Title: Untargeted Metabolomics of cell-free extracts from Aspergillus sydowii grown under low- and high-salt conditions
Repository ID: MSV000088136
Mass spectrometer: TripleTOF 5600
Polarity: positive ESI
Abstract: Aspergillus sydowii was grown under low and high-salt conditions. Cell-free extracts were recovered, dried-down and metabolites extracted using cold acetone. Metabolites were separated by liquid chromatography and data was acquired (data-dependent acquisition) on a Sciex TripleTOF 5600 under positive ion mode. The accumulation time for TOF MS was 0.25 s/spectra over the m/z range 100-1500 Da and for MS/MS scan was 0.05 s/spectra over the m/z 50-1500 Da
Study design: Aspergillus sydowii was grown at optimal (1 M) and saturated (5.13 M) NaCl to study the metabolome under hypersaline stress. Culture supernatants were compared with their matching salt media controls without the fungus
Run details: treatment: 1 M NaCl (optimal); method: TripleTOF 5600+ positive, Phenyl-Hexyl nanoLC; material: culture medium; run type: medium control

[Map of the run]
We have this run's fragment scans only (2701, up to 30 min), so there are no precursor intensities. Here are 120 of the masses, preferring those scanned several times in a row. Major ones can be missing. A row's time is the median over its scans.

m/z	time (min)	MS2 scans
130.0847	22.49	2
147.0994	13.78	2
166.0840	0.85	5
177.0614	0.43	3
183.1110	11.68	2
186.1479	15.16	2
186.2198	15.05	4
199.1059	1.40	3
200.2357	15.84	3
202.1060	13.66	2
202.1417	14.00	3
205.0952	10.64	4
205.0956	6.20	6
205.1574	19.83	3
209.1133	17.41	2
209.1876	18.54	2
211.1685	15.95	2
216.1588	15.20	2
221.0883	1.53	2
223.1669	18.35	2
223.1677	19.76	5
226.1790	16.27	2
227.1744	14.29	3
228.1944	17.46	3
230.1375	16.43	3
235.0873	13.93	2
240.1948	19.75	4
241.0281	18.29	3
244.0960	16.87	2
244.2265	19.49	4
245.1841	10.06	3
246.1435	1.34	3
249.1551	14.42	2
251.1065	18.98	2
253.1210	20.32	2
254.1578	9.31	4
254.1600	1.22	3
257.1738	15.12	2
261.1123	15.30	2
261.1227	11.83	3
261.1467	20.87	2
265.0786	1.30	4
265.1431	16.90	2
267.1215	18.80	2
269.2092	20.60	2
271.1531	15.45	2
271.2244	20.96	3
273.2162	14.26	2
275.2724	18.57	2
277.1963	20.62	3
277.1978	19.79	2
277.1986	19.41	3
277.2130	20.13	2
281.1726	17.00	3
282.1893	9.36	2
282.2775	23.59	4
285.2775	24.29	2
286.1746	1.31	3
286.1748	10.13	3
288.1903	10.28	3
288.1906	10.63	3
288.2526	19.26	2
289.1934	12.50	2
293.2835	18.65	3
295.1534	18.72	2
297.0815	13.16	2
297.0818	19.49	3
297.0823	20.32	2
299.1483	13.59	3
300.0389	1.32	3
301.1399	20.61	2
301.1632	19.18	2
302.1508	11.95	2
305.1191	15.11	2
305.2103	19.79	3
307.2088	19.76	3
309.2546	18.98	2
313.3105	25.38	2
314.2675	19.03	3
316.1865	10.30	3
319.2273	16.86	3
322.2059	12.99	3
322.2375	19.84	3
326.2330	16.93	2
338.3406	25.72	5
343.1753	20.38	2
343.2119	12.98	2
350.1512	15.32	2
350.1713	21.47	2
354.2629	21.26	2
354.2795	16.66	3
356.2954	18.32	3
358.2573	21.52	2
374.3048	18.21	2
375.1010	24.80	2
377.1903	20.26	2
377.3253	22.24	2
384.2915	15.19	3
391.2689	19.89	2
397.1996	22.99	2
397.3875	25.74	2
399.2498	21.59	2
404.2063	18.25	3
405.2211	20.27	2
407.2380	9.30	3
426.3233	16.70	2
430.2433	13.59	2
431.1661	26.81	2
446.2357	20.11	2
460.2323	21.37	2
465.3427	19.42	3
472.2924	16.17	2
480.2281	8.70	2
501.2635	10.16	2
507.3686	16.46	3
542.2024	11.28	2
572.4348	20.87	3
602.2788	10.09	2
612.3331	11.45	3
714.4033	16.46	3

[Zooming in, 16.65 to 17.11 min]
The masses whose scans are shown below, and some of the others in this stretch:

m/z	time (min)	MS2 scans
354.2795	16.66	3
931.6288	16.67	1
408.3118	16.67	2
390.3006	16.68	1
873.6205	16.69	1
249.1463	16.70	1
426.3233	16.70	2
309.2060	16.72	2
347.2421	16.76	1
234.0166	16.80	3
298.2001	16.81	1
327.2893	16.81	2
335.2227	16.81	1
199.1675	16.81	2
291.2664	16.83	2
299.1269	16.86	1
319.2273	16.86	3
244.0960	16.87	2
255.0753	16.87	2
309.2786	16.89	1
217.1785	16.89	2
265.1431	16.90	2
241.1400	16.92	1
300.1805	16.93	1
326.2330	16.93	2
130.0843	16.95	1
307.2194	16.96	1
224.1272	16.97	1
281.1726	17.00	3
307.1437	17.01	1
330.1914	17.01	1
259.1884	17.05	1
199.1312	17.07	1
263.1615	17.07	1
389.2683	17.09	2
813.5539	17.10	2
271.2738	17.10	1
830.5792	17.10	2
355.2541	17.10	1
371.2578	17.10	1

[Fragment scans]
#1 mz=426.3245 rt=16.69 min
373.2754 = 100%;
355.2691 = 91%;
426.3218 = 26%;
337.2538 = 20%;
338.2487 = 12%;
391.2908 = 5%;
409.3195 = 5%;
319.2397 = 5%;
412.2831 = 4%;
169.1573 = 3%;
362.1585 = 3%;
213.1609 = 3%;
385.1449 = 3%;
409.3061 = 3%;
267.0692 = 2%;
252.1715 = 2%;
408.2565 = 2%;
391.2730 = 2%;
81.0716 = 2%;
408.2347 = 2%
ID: [M+NH4]+ of C24H40O5: cholic acid, CC(CCC(=O)O)C1CCC2C3C(O)CC4CC(O)CCC4(C)C3CC(O)C12C, or an isomer much like it. Class: Steroids and steroid derivatives.
Possible structures for C24H40O5 [M+NH4]+ (probability): cholic acid, CC(CCC(=O)O)C1CCC2C3C(O)CC4CC(O)CCC4(C)C3CC(O)C12C, p=0.31 | avicholic acid, CC(CCC(=O)O)C1C(O)CC2C3C(O)CC4CC(O)CCC4(C)C3CCC21C, p=0.04 | not listed, p=0.65
Assigned peaks: 337.2538 = C24H33O+ | 338.2487 = C23H32NO+ | 355.2691 = C24H35O2+ | 373.2754 = C24H37O3+ | 391.2908 = C24H39O4+ | 426.3218 = precursor

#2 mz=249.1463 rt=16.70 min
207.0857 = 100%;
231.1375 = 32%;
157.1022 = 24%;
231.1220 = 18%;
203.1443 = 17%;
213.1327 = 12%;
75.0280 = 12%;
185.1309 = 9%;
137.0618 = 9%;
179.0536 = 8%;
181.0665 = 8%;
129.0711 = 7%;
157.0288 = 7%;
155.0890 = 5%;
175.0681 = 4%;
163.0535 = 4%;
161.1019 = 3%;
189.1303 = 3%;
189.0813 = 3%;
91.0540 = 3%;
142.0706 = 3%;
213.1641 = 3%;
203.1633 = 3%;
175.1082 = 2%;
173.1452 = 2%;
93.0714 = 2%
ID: Ion formula probably C15H21O3+.

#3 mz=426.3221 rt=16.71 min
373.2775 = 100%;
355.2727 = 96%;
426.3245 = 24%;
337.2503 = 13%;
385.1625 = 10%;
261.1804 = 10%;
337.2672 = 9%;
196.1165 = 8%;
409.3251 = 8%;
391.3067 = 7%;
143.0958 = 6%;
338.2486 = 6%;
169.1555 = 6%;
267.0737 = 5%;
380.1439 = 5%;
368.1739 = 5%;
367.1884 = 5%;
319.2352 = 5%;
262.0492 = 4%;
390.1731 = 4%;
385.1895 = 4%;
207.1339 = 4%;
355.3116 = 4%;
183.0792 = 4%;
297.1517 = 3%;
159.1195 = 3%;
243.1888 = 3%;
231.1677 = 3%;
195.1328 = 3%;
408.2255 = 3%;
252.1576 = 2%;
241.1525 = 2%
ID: Composition C24H44NO5+; not identified further.
Assigned peaks: 337.2503 = C24H33O+ | 338.2486 = C23H32NO+ | 373.2775 = C24H37O3+ | 426.3245 = precursor

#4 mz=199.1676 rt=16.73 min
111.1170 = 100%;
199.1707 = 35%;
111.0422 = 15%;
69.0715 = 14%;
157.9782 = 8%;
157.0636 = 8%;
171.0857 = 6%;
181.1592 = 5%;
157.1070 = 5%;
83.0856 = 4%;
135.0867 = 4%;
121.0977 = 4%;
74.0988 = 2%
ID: Composition C12H23O2+; not identified further.
Assigned peaks: 69.0715 = C5H9+ | 83.0856 = C6H11+ | 111.1170 = C8H15+ | 181.1592 = C12H21O+ | 199.1707 = precursor

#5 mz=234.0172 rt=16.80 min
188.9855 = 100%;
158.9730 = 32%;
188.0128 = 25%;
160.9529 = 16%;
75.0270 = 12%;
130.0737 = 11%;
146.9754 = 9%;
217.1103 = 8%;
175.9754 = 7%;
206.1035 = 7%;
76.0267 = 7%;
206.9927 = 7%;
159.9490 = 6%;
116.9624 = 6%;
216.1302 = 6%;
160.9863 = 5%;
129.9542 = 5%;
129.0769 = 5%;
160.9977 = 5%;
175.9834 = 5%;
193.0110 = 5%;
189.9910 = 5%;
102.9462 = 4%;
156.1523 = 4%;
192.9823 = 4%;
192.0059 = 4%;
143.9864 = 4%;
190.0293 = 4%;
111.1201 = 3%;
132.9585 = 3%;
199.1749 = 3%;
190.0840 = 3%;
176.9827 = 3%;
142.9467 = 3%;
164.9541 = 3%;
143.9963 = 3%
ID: Likely inorganic or metal-containing ion. This scan alone may not settle the call.

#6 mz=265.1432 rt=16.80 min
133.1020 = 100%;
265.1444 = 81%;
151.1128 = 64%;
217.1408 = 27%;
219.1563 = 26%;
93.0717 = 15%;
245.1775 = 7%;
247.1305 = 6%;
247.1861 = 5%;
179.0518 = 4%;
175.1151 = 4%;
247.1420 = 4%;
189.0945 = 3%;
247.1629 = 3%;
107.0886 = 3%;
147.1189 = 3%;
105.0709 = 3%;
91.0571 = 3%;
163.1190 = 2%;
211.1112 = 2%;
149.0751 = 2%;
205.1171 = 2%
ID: C15H21O4+; most likely C15H20O4 as [M+H]+. No structure assigned.
Assigned peaks: 93.0717 = C7H9+ | 133.1020 = C10H13+ | 151.1128 = C10H15O+ | 265.1444 = precursor

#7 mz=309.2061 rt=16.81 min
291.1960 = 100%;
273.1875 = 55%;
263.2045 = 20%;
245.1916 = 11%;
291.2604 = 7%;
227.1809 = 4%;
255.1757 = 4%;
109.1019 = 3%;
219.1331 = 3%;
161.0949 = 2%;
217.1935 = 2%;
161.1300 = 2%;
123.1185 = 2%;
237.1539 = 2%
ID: Composition C18H29O4+; not identified further.
Assigned peaks: 227.1809 = C17H23+ | 245.1916 = C17H25O+ | 255.1757 = C18H23O+ | 263.2045 = C17H27O2+ | 273.1875 = C18H25O2+ | 291.1960 = C18H27O3+

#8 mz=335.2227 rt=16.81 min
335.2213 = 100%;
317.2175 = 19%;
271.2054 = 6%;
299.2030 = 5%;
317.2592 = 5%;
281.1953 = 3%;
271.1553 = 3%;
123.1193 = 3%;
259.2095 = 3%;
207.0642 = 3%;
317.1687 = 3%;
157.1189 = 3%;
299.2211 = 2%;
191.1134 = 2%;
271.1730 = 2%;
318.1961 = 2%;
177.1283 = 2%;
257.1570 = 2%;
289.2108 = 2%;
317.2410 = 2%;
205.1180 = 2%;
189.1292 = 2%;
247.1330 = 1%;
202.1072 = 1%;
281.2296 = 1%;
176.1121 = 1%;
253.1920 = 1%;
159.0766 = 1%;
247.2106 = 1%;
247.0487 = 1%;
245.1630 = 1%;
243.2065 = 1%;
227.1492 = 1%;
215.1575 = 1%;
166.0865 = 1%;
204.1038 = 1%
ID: Composition C20H31O4+; not identified further.

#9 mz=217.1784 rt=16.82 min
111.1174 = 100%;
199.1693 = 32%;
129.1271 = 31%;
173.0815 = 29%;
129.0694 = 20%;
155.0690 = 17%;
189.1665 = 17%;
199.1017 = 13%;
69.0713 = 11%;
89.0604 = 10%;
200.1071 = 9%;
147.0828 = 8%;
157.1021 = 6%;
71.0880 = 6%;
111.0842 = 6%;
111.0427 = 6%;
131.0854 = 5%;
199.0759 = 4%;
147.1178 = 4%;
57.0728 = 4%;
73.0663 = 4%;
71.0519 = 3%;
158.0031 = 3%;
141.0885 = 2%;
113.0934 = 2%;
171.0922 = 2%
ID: C12H25O3+; most likely C12H24O3 as [M+H]+. No structure assigned.
Possible structures for C12H24O3 [M+H]+ (probability): CC(C)C(=O)OCC(C)(C)C(O)C(C)C, p=0.19 | 3-hydroxy-2,4,4-trimethylpentyl 2-methylpropanoate, CC(C)C(=O)OCC(C)C(O)C(C)(C)C, p=0.03 | Propanoic acid, 2-methyl-, 2-ethyl-3-hydroxyhexyl ester, CCCC(O)C(CC)COC(=O)C(C)C, p=0.03 | not listed, p=0.75
Assigned peaks: 69.0713 = C5H9+ | 111.1174 = C8H15+ | 129.1271 = C8H17O+ | 147.1178 = C11H15+ | 199.1693 = C12H23O2+

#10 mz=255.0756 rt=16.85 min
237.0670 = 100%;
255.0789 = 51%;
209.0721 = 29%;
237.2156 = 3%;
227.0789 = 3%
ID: C14H11N2O3+; most likely C14H10N2O3 as [M+H]+. No structure assigned.
Possible structures for C14H10N2O3 [M+H]+ (probability): 6-(hydroxymethyl)phenazine-1-carboxylic acid, O=C(O)c1cccc2nc3c(CO)cccc3nc12, p=0.23 | not listed, p=0.77
Assigned peaks: 209.0721 = C13H9N2O+ | 237.0670 = C14H9N2O2+ | 255.0789 = precursor

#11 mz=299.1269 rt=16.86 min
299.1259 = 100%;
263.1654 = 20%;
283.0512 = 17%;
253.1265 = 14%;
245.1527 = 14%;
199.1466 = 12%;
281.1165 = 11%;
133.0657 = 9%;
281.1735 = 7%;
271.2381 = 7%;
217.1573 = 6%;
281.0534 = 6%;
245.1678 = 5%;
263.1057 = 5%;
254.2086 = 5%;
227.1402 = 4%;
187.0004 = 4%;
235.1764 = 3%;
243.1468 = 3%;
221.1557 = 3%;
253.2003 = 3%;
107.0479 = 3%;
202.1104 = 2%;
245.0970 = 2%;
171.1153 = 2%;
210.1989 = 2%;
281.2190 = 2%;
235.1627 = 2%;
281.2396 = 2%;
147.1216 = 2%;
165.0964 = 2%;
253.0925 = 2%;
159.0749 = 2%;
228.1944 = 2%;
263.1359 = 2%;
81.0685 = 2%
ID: Ion formula probably C18H19O4+.

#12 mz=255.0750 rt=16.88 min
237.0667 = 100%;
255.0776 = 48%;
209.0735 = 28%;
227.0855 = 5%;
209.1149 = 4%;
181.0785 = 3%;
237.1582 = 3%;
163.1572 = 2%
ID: C14H11N2O3+; most likely C14H10N2O3 as [M+H]+. No structure assigned.
Possible structures for C14H10N2O3 [M+H]+ (probability): 6-(hydroxymethyl)phenazine-1-carboxylic acid, O=C(O)c1cccc2nc3c(CO)cccc3nc12, p=0.23 | not listed, p=0.77
Assigned peaks: 209.0735 = C13H9N2O+ | 237.0667 = C14H9N2O2+ | 255.0776 = precursor

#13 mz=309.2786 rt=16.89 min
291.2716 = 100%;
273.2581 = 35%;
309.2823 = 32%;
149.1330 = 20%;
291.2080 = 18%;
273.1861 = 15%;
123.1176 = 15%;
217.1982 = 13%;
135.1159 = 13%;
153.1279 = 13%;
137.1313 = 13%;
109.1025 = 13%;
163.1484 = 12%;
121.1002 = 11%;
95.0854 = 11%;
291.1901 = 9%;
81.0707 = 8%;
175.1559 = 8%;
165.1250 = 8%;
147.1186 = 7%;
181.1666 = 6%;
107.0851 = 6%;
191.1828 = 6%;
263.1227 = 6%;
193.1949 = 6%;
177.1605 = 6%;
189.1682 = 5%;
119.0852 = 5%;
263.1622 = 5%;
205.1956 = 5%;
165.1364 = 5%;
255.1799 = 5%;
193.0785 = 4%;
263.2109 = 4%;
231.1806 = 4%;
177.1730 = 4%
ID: Composition C20H37O2+; not identified further.
Assigned peaks: 81.0707 = C6H9+ | 95.0854 = C7H11+ | 107.0851 = C8H11+ | 109.1025 = C8H13+ | 119.0852 = C9H11+ | 121.1002 = C9H13+ | 123.1176 = C9H15+ | 135.1159 = C10H15+ | 137.1313 = C10H17+ | 147.1186 = C11H15+ | 149.1330 = C11H17+ | 153.1279 = C10H17O+ | 163.1484 = C12H19+ | 193.1949 = C14H25+ | 205.1956 = C15H25+ | 273.2581 = C20H33+ | 291.2716 = C20H35O+ | 309.2823 = precursor

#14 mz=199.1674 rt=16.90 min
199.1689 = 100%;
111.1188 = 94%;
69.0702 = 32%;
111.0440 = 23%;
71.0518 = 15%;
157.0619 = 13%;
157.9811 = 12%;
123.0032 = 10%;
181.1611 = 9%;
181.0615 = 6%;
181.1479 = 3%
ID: Composition C12H23O2+; not identified further.
Assigned peaks: 69.0702 = C5H9+ | 111.1188 = C8H15+ | 181.1611 = C12H21O+ | 199.1689 = precursor

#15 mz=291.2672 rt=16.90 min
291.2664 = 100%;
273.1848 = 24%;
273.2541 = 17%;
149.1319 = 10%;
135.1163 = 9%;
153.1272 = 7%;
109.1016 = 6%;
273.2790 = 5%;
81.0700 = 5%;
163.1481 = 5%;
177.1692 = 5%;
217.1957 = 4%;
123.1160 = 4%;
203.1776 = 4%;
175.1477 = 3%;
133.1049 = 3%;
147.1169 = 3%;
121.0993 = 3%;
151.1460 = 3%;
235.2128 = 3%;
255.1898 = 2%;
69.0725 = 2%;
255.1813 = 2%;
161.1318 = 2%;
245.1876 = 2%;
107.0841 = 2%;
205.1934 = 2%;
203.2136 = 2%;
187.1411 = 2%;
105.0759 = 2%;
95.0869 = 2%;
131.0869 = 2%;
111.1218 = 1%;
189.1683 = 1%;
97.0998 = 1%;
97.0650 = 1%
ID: Ion formula probably C20H35O+. This scan alone may not settle the call.

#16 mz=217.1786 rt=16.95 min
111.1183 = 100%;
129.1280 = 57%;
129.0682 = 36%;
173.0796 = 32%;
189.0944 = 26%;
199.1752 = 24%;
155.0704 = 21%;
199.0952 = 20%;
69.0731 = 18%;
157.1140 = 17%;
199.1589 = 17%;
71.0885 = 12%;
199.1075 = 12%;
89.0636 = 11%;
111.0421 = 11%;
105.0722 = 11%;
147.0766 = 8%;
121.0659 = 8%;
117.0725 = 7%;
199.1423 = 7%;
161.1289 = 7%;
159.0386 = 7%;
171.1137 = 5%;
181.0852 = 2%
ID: C12H25O3+; most likely C12H24O3 as [M+H]+. No structure assigned.

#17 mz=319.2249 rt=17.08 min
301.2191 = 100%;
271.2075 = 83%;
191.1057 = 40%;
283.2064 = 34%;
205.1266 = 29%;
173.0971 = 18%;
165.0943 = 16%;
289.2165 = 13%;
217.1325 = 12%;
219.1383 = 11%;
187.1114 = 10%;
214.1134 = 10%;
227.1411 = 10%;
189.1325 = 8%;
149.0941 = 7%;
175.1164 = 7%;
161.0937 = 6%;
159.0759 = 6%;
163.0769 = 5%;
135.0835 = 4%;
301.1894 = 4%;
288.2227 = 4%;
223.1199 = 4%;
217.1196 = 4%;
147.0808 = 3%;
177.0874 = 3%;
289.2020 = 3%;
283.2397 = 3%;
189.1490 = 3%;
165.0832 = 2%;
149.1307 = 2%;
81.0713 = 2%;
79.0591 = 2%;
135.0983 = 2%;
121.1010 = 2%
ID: C20H31O3+; most likely C20H30O3 as [M+H]+. No structure assigned.
Assigned peaks: 163.0769 = C10H11O2+ | 173.0971 = C12H13O+ | 187.1114 = C13H15O+ | 191.1057 = C12H15O2+ | 219.1383 = C14H19O2+ | 271.2075 = C19H27O+ | 283.2064 = C20H27O+ | 289.2165 = C19H29O2+ | 301.2191 = C20H29O2+

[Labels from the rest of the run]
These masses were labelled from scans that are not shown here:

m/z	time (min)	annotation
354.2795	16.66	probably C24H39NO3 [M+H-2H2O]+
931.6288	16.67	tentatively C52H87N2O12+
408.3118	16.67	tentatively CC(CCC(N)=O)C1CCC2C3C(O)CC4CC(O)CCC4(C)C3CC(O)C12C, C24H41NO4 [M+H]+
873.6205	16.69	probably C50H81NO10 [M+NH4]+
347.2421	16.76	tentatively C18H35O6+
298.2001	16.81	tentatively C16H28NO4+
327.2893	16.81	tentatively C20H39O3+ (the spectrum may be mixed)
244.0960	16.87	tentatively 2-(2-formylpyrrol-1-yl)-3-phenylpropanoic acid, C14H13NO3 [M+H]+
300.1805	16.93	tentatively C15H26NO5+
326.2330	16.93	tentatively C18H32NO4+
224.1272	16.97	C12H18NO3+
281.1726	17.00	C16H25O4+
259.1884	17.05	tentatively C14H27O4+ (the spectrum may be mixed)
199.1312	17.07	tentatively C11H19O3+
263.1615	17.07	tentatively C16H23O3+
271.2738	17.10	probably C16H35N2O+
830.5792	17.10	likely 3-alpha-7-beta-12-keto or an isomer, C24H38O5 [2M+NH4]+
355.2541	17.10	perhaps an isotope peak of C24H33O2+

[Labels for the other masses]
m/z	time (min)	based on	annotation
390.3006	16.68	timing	probably [M+H-H2O]+ of the molecule that gives 408.3118 (C24H41NO4)
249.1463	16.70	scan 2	tentatively C15H21O3+
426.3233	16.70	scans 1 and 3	cholic acid or an isomer, C24H40O5 [M+NH4]+
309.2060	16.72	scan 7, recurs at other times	C18H29O4+ (perhaps background, or a peak's tail)
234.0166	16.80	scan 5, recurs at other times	probably an inorganic or metal-containing ion (perhaps background, or a peak's tail)
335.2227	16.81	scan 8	probably C20H31O4+
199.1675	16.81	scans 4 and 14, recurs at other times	C12H23O2+ (perhaps background, or a peak's tail)
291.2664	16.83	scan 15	tentatively C20H35O+
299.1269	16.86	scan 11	tentatively C18H19O4+
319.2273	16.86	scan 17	probably C20H30O3 [M+H]+
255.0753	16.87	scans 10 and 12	probably C14H10N2O3 [M+H]+
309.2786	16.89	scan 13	C20H37O2+
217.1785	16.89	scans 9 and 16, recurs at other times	probably C12H24O3 [M+H]+ (perhaps background, or a peak's tail)
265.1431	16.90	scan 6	probably C15H20O4 [M+H]+
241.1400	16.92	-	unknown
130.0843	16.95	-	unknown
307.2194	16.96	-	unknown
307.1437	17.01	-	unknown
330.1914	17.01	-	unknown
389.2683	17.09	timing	probably [M+H-H2O]+ of the molecule that gives 830.5792 (likely 3-alpha-7-beta-12-keto or an isomer)
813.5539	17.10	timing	probably [2M+H]+ of the molecule that gives 830.5792 (likely 3-alpha-7-beta-12-keto or an isomer)
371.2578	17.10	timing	probably [M+H-2H2O]+ of the molecule that gives 830.5792 (likely 3-alpha-7-beta-12-keto or an isomer)

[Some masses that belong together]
- At 16.67 min, 2 masses probably come from one molecule, tentatively CC(CCC(N)=O)C1CCC2C3C(O)CC4CC(O)CCC4(C)C3CC(O)C12C (C24H41NO4): 408.3118 [M+H]+ and 390.3006 [M+H-H2O]+.
- At 17.10 min, 4 masses probably come from one molecule, likely 3-alpha-7-beta-12-keto or an isomer (C24H38O5): 830.5792 [2M+NH4]+, 389.2683 [M+H-H2O]+, 371.2578 [M+H-2H2O]+ and 813.5539 [2M+H]+.